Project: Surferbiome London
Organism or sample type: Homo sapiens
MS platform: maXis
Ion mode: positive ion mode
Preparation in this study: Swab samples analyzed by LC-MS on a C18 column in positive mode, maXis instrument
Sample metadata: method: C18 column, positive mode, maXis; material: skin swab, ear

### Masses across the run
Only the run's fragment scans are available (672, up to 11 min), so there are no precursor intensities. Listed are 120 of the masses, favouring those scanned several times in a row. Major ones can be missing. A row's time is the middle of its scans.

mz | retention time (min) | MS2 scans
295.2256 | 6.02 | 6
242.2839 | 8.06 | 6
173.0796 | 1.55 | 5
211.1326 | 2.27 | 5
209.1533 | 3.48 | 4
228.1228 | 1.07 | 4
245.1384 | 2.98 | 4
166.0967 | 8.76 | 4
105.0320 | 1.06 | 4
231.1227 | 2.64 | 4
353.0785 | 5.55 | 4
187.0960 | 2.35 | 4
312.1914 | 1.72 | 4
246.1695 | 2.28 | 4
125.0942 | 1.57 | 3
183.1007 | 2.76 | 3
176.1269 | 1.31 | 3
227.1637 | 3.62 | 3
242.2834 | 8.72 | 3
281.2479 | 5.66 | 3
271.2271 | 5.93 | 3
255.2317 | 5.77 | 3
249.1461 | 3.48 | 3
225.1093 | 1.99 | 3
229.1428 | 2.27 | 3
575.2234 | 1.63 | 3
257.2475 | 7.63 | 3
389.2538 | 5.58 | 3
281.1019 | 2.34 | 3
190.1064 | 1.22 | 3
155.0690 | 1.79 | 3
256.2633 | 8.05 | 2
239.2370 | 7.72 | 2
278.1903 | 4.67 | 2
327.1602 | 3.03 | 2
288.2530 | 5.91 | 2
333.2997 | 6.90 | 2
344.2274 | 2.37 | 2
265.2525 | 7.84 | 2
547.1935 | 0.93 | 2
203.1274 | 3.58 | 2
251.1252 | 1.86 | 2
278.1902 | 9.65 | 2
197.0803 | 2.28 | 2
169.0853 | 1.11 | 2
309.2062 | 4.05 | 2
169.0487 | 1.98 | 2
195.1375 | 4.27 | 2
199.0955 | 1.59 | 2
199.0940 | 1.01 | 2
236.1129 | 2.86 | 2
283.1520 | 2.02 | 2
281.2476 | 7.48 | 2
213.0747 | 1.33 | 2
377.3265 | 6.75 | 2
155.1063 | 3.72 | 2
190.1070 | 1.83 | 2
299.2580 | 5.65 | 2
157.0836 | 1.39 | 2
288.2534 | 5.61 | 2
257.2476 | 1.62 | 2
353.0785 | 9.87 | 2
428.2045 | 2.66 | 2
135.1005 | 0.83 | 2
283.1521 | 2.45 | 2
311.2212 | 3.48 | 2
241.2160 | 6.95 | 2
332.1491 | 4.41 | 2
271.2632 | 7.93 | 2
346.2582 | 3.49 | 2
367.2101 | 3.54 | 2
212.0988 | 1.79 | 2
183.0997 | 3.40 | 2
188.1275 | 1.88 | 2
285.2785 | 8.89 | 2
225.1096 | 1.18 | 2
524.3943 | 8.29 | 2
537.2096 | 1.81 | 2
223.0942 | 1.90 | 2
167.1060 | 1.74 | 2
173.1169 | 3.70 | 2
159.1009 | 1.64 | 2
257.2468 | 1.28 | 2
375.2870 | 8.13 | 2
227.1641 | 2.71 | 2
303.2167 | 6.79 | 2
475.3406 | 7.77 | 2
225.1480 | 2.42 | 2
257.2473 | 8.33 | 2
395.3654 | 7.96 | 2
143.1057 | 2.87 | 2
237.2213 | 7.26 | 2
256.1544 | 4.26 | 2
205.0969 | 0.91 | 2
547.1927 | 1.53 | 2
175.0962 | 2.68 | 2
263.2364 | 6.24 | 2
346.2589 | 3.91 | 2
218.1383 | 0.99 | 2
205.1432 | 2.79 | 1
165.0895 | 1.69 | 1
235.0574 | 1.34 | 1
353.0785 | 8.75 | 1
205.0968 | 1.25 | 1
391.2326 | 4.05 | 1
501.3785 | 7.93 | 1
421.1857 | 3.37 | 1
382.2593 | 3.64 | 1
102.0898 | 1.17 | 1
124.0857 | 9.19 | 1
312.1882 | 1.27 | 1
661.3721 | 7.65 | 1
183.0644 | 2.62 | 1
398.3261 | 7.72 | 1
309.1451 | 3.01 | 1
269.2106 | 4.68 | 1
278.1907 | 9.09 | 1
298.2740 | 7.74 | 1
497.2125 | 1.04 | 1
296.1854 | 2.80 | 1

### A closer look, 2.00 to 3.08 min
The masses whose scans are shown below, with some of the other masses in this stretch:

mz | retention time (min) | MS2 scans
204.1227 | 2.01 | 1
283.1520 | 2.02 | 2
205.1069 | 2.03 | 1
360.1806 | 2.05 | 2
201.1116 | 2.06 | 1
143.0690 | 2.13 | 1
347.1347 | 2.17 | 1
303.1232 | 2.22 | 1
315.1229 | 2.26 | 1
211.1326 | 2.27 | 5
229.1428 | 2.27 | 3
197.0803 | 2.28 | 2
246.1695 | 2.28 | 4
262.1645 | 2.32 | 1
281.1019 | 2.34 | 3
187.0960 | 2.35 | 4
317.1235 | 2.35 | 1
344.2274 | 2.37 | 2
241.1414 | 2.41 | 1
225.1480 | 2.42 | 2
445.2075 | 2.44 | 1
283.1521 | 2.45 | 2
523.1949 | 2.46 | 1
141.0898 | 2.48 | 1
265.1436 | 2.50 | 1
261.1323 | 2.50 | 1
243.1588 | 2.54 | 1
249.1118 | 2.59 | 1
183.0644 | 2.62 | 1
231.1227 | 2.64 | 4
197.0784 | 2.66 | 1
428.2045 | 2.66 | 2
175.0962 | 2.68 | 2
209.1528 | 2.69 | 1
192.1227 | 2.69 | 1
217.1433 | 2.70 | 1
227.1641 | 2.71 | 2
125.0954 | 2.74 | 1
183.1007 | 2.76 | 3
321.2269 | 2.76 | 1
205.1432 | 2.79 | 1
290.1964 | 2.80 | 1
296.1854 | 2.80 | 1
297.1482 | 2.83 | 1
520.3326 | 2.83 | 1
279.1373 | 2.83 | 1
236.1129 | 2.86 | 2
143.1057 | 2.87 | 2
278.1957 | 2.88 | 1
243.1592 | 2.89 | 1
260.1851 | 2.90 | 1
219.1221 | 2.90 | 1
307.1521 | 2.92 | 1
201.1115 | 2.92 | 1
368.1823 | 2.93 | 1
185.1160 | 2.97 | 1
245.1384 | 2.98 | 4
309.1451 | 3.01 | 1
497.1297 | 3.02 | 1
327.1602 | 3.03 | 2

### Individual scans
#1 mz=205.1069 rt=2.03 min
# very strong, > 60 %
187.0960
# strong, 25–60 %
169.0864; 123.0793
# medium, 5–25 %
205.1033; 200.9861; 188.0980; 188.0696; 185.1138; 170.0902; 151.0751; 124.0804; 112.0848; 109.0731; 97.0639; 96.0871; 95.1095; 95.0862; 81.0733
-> Tentative composition C9H17O5+. This scan alone may not settle the call.
Peak assignments: 95.0862 C7H11+; 97.0639 C6H9O+; 123.0793 C8H11O+; 151.0751 C9H11O2+; 187.0960 C9H15O4+

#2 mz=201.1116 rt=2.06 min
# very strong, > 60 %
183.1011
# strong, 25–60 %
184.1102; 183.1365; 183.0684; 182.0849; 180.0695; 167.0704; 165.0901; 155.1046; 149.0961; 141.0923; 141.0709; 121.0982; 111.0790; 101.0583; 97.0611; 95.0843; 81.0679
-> Tentative composition C10H17O4+. Much of the strong signal is not assigned to this ion.

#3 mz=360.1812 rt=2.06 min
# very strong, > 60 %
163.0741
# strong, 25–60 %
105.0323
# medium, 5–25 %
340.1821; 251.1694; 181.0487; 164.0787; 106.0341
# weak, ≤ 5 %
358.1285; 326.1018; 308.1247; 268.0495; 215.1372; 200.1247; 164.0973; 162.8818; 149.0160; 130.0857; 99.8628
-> Composition C20H26NO5+; not identified further.
Peak assignments: 105.0323 C7H5O+; 130.0857 C6H12NO2+; 163.0741 C10H11O2+; 181.0487 C9H9O4+

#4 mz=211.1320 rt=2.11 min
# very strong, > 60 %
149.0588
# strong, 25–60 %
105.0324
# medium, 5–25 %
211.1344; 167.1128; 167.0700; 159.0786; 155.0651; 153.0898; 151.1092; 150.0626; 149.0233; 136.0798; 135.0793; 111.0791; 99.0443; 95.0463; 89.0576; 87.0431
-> Composition C12H19O3+; not identified further. This scan alone may not settle the call.
Peak assignments: 87.0431 C4H7O2+; 99.0443 C5H7O2+; 105.0324 C7H5O+; 111.0791 C7H11O+; 135.0793 C9H11O+; 149.0588 C9H9O2+; 153.0898 C9H13O2+; 167.0700 C9H11O3+; 211.1344 precursor

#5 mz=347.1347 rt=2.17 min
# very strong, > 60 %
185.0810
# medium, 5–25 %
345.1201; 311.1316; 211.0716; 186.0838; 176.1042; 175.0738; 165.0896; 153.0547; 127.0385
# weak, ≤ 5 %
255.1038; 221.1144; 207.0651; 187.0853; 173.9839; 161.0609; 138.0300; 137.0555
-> Likely formula C15H22O9 ([M+H]+, ion C15H23O9+).
Peak assignments: 127.0385 C6H7O3+; 153.0547 C8H9O3+; 165.0896 C10H13O2+; 175.0738 C11H11O2+; 185.0810 C9H13O4+

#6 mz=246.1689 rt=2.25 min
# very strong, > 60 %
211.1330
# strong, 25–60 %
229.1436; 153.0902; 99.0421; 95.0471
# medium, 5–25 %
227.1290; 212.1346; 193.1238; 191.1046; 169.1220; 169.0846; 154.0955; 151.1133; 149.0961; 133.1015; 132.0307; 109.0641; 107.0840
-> Composition C12H24NO4+; not identified further. This scan alone may not settle the call.
Peak assignments: 109.0641 C7H9O+; 133.1015 C10H13+; 149.0961 C10H13O+; 153.0902 C9H13O2+; 169.0846 C9H13O3+; 169.1220 C10H17O2+; 211.1330 C12H19O3+; 229.1436 C12H21O4+

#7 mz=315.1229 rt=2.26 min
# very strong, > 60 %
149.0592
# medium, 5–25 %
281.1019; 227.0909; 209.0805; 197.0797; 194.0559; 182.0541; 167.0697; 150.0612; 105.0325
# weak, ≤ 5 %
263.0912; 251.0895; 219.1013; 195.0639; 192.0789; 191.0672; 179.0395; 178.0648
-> Likely formula C18H18O5 ([M+H]+, ion C18H19O5+).
Peak assignments: 105.0325 C7H5O+; 149.0592 C9H9O2+; 167.0697 C9H11O3+; 194.0559 C10H10O4+•; 195.0639 C10H11O4+; 197.0797 C10H13O4+; 209.0805 C11H13O4+; 219.1013 C13H15O3+; 227.0909 C11H15O5+; 263.0912 C14H15O5+
Structure candidates for C18H18O5 [M+H]+, most likely first: Diethylene glycol dibenzoate, O=C(OCCOCCOC(=O)c1ccccc1)c1ccccc1 18%; COc1ccc2c(c1)OC1c3cc(OC)c(OC)cc3OCC21 3%; other 79%

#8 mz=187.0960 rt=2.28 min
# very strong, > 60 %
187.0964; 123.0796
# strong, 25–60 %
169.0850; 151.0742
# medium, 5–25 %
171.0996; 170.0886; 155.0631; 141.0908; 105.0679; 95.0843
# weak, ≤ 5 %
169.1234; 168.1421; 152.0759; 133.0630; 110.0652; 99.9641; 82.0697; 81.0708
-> Likely formula C9H14O4 ([M+H]+, ion C9H15O4+).
Peak assignments: 95.0843 C7H11+; 123.0796 C8H11O+; 141.0908 C8H13O2+; 151.0742 C9H11O2+; 169.0850 C9H13O3+; 187.0964 precursor
Structure candidates for C9H14O4 [M+H]+, most likely first: 3-(7-oxooxepan-2-yl)propanoic acid, O=C(O)CCC1CCCCC(=O)O1 6%; other 94%

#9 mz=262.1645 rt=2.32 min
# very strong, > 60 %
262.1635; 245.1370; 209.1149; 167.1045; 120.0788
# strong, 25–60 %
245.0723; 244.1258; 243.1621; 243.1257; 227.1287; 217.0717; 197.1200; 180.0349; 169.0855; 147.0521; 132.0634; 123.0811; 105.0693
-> Tentative composition C12H24NO5+. This scan alone may not settle the call. Much of the strong signal is not assigned to this ion.

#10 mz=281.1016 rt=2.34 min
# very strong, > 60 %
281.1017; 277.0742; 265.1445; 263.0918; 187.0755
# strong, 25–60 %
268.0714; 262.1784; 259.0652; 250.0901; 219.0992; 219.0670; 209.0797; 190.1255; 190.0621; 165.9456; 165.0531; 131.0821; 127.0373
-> Tentative composition C14H17O6+. This scan alone may not settle the call. Much of the strong signal is not assigned to this ion.

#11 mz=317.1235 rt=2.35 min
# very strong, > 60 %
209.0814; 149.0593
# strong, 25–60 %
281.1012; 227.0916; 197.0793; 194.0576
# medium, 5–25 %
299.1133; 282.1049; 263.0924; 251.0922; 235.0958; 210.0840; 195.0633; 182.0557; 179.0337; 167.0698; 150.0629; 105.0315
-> Likely formula C14H20O8 ([M+H]+, ion C14H21O8+).
Peak assignments: 149.0593 C9H9O2+; 167.0698 C9H11O3+; 182.0557 C9H10O4+•; 194.0576 C10H10O4+•; 197.0793 C10H13O4+; 227.0916 C11H15O5+; 235.0958 C13H15O4+; 281.1012 C14H17O6+

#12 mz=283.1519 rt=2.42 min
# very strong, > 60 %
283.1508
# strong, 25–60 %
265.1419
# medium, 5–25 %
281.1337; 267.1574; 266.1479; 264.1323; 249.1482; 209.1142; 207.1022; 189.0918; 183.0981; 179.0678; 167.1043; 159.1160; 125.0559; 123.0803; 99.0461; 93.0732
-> Low-mass fragments fit 159.1160 C12H15+.

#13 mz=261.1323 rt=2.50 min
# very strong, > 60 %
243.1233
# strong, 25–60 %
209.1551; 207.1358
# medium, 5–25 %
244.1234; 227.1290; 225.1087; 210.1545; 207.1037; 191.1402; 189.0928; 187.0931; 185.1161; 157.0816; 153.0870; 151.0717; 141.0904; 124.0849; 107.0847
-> Tentative composition C12H21O6+. This scan alone may not settle the call. Much of the strong signal is not assigned to this ion.

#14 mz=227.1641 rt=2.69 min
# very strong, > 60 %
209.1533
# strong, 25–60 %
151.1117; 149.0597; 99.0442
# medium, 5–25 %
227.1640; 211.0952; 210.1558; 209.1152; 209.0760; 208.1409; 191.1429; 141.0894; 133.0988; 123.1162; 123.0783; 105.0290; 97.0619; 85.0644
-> Composition C13H23O3+; not identified further.
Peak assignments: 85.0644 C5H9O+; 99.0442 C5H7O2+; 123.1162 C9H15+; 151.1117 C10H15O+; 191.1429 C13H19O+; 209.1533 C13H21O2+; 227.1640 precursor

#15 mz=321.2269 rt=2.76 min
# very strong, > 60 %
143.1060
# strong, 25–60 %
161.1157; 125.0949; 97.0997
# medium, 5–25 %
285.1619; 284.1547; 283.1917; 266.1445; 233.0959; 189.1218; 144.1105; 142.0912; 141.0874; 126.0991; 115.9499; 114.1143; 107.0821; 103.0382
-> Tentative composition C16H33O6+.
Peak assignments: 103.0382 C4H7O3+; 125.0949 C8H13O+; 143.1060 C8H15O2+; 161.1157 C8H17O3+

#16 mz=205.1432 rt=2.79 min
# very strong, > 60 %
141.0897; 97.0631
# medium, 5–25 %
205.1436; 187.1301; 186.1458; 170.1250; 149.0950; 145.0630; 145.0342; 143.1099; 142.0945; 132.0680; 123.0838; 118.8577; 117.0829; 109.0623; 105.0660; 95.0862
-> Composition C10H21O4+; not identified further.

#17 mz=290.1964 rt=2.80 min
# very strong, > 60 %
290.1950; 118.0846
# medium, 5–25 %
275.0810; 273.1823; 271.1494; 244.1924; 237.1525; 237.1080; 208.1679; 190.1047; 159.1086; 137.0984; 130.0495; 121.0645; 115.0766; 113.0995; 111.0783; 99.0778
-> Tentative composition C14H28NO5+. This scan alone may not settle the call.

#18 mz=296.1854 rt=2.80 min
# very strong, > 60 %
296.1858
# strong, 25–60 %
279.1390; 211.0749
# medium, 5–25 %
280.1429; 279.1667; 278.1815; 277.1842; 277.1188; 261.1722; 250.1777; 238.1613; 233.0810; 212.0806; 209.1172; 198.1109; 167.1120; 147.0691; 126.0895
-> Tentative composition C16H26NO4+. Much of the strong signal is not assigned to this ion.

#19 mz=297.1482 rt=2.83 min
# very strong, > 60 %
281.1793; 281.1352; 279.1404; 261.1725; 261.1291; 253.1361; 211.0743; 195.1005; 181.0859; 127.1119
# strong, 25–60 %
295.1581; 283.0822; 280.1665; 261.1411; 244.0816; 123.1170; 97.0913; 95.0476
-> Tentative composition C19H21O3+. Much of the strong signal is not assigned to this ion.

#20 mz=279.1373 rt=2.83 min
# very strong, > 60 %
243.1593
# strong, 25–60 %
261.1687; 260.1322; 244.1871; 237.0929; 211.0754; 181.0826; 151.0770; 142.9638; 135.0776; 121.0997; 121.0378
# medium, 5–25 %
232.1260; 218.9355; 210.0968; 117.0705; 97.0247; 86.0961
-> Mass differences fit HCl to 243.1593. Low-mass fragments fit 86.0961 C5H12N+.

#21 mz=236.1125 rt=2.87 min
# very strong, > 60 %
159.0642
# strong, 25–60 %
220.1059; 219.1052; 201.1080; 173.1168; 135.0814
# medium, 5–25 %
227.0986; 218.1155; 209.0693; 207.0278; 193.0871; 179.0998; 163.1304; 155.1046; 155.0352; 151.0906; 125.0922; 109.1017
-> Tentative composition C9H18NO6+. This scan alone may not settle the call. Much of the strong signal is not assigned to this ion.

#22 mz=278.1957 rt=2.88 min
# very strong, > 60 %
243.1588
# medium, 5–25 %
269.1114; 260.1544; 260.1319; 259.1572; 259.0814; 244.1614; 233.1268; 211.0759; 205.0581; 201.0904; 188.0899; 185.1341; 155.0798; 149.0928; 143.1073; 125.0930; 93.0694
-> Tentative composition C13H28NO5+. Another ion of the same compound would help confirm this.

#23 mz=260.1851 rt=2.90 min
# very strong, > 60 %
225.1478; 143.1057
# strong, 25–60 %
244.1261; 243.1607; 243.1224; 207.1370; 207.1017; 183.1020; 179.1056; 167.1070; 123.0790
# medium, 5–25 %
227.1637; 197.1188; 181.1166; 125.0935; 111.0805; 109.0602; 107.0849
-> Tentative composition C13H26NO4+.

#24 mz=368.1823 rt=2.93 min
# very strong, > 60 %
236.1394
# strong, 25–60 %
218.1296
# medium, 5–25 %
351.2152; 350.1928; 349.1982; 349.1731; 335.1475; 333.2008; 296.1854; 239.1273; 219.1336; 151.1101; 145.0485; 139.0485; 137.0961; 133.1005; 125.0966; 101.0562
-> Mass differences fit C5H8O4 to 236.1394. Low-mass fragments fit 137.0961 C9H13O+, 133.1005 C10H13+.

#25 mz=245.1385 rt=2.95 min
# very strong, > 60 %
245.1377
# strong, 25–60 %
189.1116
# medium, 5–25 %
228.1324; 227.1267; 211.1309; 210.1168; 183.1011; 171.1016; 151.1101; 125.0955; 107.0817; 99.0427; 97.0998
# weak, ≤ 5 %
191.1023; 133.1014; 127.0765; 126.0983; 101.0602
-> Composition C12H21O5+; not identified further.
Peak assignments: 99.0427 C5H7O2+; 101.0602 C5H9O2+; 125.0955 C8H13O+; 133.1014 C10H13+; 151.1101 C10H15O+; 171.1016 C9H15O3+; 183.1011 C10H15O3+; 189.1116 C9H17O4+; 227.1267 C12H19O4+; 245.1377 precursor
Structure candidates for C12H20O5 [M+H]+, most likely first: CCC1OC(OC(C)=O)C(OC(C)=O)C1(C)C 8%; CCC1OCC(OC(C)=O)C(OC(C)=O)C1C 4%; other 88%

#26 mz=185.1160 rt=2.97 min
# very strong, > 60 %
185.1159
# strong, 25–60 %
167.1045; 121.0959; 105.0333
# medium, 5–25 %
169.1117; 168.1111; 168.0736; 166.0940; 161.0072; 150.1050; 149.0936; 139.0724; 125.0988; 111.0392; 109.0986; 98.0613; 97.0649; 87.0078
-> Mass differences fit H2O to 167.1045, 2 H2O to 149.0936, C2H6O to 139.0724. Low-mass fragments fit 97.0649 C6H9O+, 87.0078 C3H3O3+.

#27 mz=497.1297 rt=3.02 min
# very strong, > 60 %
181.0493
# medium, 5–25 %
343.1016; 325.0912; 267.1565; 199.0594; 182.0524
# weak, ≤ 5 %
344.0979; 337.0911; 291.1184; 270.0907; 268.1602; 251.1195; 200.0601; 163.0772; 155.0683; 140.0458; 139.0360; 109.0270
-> Likely formula C22H24O13 ([M+H]+, ion C22H25O13+). Class: Tannins.
Peak assignments: 181.0493 C9H9O4+; 199.0594 C9H11O5+; 325.0912 C15H17O8+; 343.1016 C15H19O9+
Structure candidates for C22H24O13 [M+H]+, most likely first: COc1cc(C(=O)OCC2OC(Oc3ccc(O)c(C(=O)O)c3)C(O)C(O)C2O)cc(OC)c1O 24%; other 76%

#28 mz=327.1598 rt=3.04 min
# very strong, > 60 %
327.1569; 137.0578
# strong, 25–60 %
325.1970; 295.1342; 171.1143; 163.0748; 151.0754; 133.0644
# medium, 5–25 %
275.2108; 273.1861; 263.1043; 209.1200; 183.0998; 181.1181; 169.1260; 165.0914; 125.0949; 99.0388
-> Tentative composition C20H23O4+.

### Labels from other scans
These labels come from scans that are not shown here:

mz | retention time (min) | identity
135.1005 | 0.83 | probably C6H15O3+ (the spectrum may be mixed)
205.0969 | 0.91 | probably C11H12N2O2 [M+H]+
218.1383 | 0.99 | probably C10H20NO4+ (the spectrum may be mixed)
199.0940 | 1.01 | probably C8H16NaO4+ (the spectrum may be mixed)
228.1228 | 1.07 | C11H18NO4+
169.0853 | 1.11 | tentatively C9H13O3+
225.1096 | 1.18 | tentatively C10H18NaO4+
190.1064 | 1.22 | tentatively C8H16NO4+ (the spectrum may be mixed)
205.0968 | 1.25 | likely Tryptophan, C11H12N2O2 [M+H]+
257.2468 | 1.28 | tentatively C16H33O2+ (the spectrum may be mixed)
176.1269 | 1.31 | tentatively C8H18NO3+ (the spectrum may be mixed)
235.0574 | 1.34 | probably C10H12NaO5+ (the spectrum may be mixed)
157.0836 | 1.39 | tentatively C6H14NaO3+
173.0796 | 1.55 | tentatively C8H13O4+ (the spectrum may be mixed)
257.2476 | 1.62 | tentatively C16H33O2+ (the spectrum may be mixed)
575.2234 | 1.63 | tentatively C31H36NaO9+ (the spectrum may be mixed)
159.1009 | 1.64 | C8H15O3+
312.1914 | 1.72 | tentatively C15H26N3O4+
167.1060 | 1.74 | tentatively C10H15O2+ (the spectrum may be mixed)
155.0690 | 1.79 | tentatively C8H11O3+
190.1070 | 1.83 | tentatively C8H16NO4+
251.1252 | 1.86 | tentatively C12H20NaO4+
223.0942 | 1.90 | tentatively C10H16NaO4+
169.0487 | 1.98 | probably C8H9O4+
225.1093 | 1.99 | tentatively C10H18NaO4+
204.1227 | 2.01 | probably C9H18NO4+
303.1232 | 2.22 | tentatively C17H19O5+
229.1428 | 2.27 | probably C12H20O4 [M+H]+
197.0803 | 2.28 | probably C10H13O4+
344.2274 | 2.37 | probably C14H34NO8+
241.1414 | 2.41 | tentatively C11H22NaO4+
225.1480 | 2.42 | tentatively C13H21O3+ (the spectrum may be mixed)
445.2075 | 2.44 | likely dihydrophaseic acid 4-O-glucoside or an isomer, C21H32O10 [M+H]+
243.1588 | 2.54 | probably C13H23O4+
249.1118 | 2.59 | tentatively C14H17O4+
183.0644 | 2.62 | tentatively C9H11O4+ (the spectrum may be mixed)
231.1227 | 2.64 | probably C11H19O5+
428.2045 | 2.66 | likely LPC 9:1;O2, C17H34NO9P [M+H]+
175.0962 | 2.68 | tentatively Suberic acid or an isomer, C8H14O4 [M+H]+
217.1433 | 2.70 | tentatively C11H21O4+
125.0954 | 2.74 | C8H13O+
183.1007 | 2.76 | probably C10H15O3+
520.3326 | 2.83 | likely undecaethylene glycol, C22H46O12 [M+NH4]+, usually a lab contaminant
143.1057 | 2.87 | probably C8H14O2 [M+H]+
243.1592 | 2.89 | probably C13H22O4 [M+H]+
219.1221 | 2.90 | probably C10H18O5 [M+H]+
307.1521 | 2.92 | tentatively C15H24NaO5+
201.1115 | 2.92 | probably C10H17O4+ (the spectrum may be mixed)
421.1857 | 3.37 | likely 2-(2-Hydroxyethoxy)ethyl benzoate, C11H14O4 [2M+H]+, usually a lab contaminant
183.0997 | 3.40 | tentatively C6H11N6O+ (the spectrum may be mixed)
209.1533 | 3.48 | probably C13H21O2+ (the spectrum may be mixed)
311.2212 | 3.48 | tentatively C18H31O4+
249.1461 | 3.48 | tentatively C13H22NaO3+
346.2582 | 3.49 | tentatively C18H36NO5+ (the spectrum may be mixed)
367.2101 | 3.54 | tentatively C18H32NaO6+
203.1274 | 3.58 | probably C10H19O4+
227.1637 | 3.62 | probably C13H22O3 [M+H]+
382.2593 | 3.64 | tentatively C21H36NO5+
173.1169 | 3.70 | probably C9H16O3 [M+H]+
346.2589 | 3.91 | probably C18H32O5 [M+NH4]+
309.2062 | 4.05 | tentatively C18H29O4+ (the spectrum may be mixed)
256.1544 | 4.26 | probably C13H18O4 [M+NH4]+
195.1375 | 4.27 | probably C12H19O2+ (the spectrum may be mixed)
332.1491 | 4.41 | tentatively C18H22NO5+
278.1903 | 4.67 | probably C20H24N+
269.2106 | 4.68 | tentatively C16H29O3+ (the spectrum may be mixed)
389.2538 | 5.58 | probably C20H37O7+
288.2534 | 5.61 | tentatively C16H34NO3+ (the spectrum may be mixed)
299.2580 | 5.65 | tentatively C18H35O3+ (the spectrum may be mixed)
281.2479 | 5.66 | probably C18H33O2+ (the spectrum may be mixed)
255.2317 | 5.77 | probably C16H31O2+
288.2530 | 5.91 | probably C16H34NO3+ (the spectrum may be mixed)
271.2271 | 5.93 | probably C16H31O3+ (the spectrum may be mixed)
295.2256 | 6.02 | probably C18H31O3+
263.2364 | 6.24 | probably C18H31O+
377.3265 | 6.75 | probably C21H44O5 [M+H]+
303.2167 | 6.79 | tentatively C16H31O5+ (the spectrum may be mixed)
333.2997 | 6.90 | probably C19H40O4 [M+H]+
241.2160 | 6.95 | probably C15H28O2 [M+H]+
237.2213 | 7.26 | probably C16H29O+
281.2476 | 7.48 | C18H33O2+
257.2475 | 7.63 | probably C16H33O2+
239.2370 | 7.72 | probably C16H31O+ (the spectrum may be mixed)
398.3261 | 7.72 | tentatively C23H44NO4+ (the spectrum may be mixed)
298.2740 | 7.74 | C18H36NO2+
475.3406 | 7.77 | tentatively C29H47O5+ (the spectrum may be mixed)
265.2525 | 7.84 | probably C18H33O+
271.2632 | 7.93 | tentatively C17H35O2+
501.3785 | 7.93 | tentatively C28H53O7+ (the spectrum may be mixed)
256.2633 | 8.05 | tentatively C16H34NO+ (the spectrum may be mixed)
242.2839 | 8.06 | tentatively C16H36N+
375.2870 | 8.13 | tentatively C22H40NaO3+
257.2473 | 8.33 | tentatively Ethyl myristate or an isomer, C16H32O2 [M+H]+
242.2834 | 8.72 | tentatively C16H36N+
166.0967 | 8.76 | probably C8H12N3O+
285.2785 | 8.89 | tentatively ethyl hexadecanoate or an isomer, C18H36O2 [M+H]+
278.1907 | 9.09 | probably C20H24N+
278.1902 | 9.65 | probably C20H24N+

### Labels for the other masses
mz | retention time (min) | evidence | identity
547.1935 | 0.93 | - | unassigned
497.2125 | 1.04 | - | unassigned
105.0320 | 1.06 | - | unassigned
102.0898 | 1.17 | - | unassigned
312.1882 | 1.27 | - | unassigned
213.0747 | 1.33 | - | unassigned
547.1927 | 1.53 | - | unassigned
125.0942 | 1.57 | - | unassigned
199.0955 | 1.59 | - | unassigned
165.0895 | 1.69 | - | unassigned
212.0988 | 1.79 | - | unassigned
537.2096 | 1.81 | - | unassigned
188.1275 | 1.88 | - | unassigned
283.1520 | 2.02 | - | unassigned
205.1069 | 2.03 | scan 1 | tentatively C9H17O5+
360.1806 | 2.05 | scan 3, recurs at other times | C20H26NO5+ (perhaps background, or a peak's tail)
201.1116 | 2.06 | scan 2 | tentatively C10H17O4+ (the spectrum may be mixed)
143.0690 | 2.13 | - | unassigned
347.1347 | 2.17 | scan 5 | probably C15H22O9 [M+H]+
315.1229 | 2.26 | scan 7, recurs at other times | probably C18H18O5 [M+H]+ (perhaps background, or a peak's tail)
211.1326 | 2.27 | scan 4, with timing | probably [M+H-H2O]+ of the molecule that gives 229.1428 (C12H20O4)
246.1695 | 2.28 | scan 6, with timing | probably [M+NH4]+ of the molecule that gives 229.1428 (C12H20O4)
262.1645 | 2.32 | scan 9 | tentatively C12H24NO5+ (the spectrum may be mixed)
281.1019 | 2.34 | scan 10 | tentatively C14H17O6+ (the spectrum may be mixed)
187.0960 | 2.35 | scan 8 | probably C9H14O4 [M+H]+
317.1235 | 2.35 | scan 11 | probably C14H20O8 [M+H]+
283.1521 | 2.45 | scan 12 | unassigned
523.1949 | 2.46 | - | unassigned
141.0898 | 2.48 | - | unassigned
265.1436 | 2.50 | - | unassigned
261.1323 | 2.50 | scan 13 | tentatively C12H21O6+ (the spectrum may be mixed)
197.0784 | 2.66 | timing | probably [M+Na]+ of the molecule that gives 175.0962 (tentatively Suberic acid or an isomer)
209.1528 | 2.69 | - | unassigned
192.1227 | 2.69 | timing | probably [M+NH4]+ of the molecule that gives 175.0962 (tentatively Suberic acid or an isomer)
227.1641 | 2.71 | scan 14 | C13H23O3+
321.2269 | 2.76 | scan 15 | tentatively C16H33O6+
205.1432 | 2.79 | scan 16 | probably C10H21O4+
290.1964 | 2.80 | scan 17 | tentatively C14H28NO5+
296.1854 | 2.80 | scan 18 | tentatively C16H26NO4+ (the spectrum may be mixed)
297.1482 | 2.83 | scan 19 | tentatively C19H21O3+ (the spectrum may be mixed)
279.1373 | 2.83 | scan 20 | unassigned
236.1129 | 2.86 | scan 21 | tentatively C9H18NO6+ (the spectrum may be mixed)
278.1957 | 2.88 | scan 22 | tentatively C13H28NO5+
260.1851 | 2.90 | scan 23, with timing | probably [M+NH4]+ of the molecule that gives 243.1592 (C13H22O4)
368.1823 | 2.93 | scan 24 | unassigned
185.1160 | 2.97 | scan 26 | unassigned
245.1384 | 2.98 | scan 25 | C12H21O5+
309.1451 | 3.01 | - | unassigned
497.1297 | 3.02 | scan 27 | probably C22H24O13 [M+H]+
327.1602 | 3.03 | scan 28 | tentatively C20H23O4+
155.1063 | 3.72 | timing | probably [M+H-H2O]+ of the molecule that gives 173.1169 (C9H16O3)
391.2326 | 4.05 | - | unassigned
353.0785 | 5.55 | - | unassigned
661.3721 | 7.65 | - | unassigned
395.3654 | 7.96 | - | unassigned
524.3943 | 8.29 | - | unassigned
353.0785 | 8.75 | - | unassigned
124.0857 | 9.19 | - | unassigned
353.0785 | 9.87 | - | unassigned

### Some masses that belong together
- At 2.27 min, 3 masses probably come from one molecule, C12H20O4: 229.1428 [M+H]+, 246.1695 [M+NH4]+ and 211.1326 [M+H-H2O]+.
- At 2.68 min, 3 masses probably come from one molecule, tentatively Suberic acid or an isomer (C8H14O4): 175.0962 [M+H]+, 197.0784 [M+Na]+ and 192.1227 [M+NH4]+.
- At 2.89 min, 2 masses probably come from one molecule, C13H22O4: 243.1592 [M+H]+ and 260.1851 [M+NH4]+.
- At 3.70 min, 2 masses probably come from one molecule, C9H16O3: 173.1169 [M+H]+ and 155.1063 [M+H-H2O]+.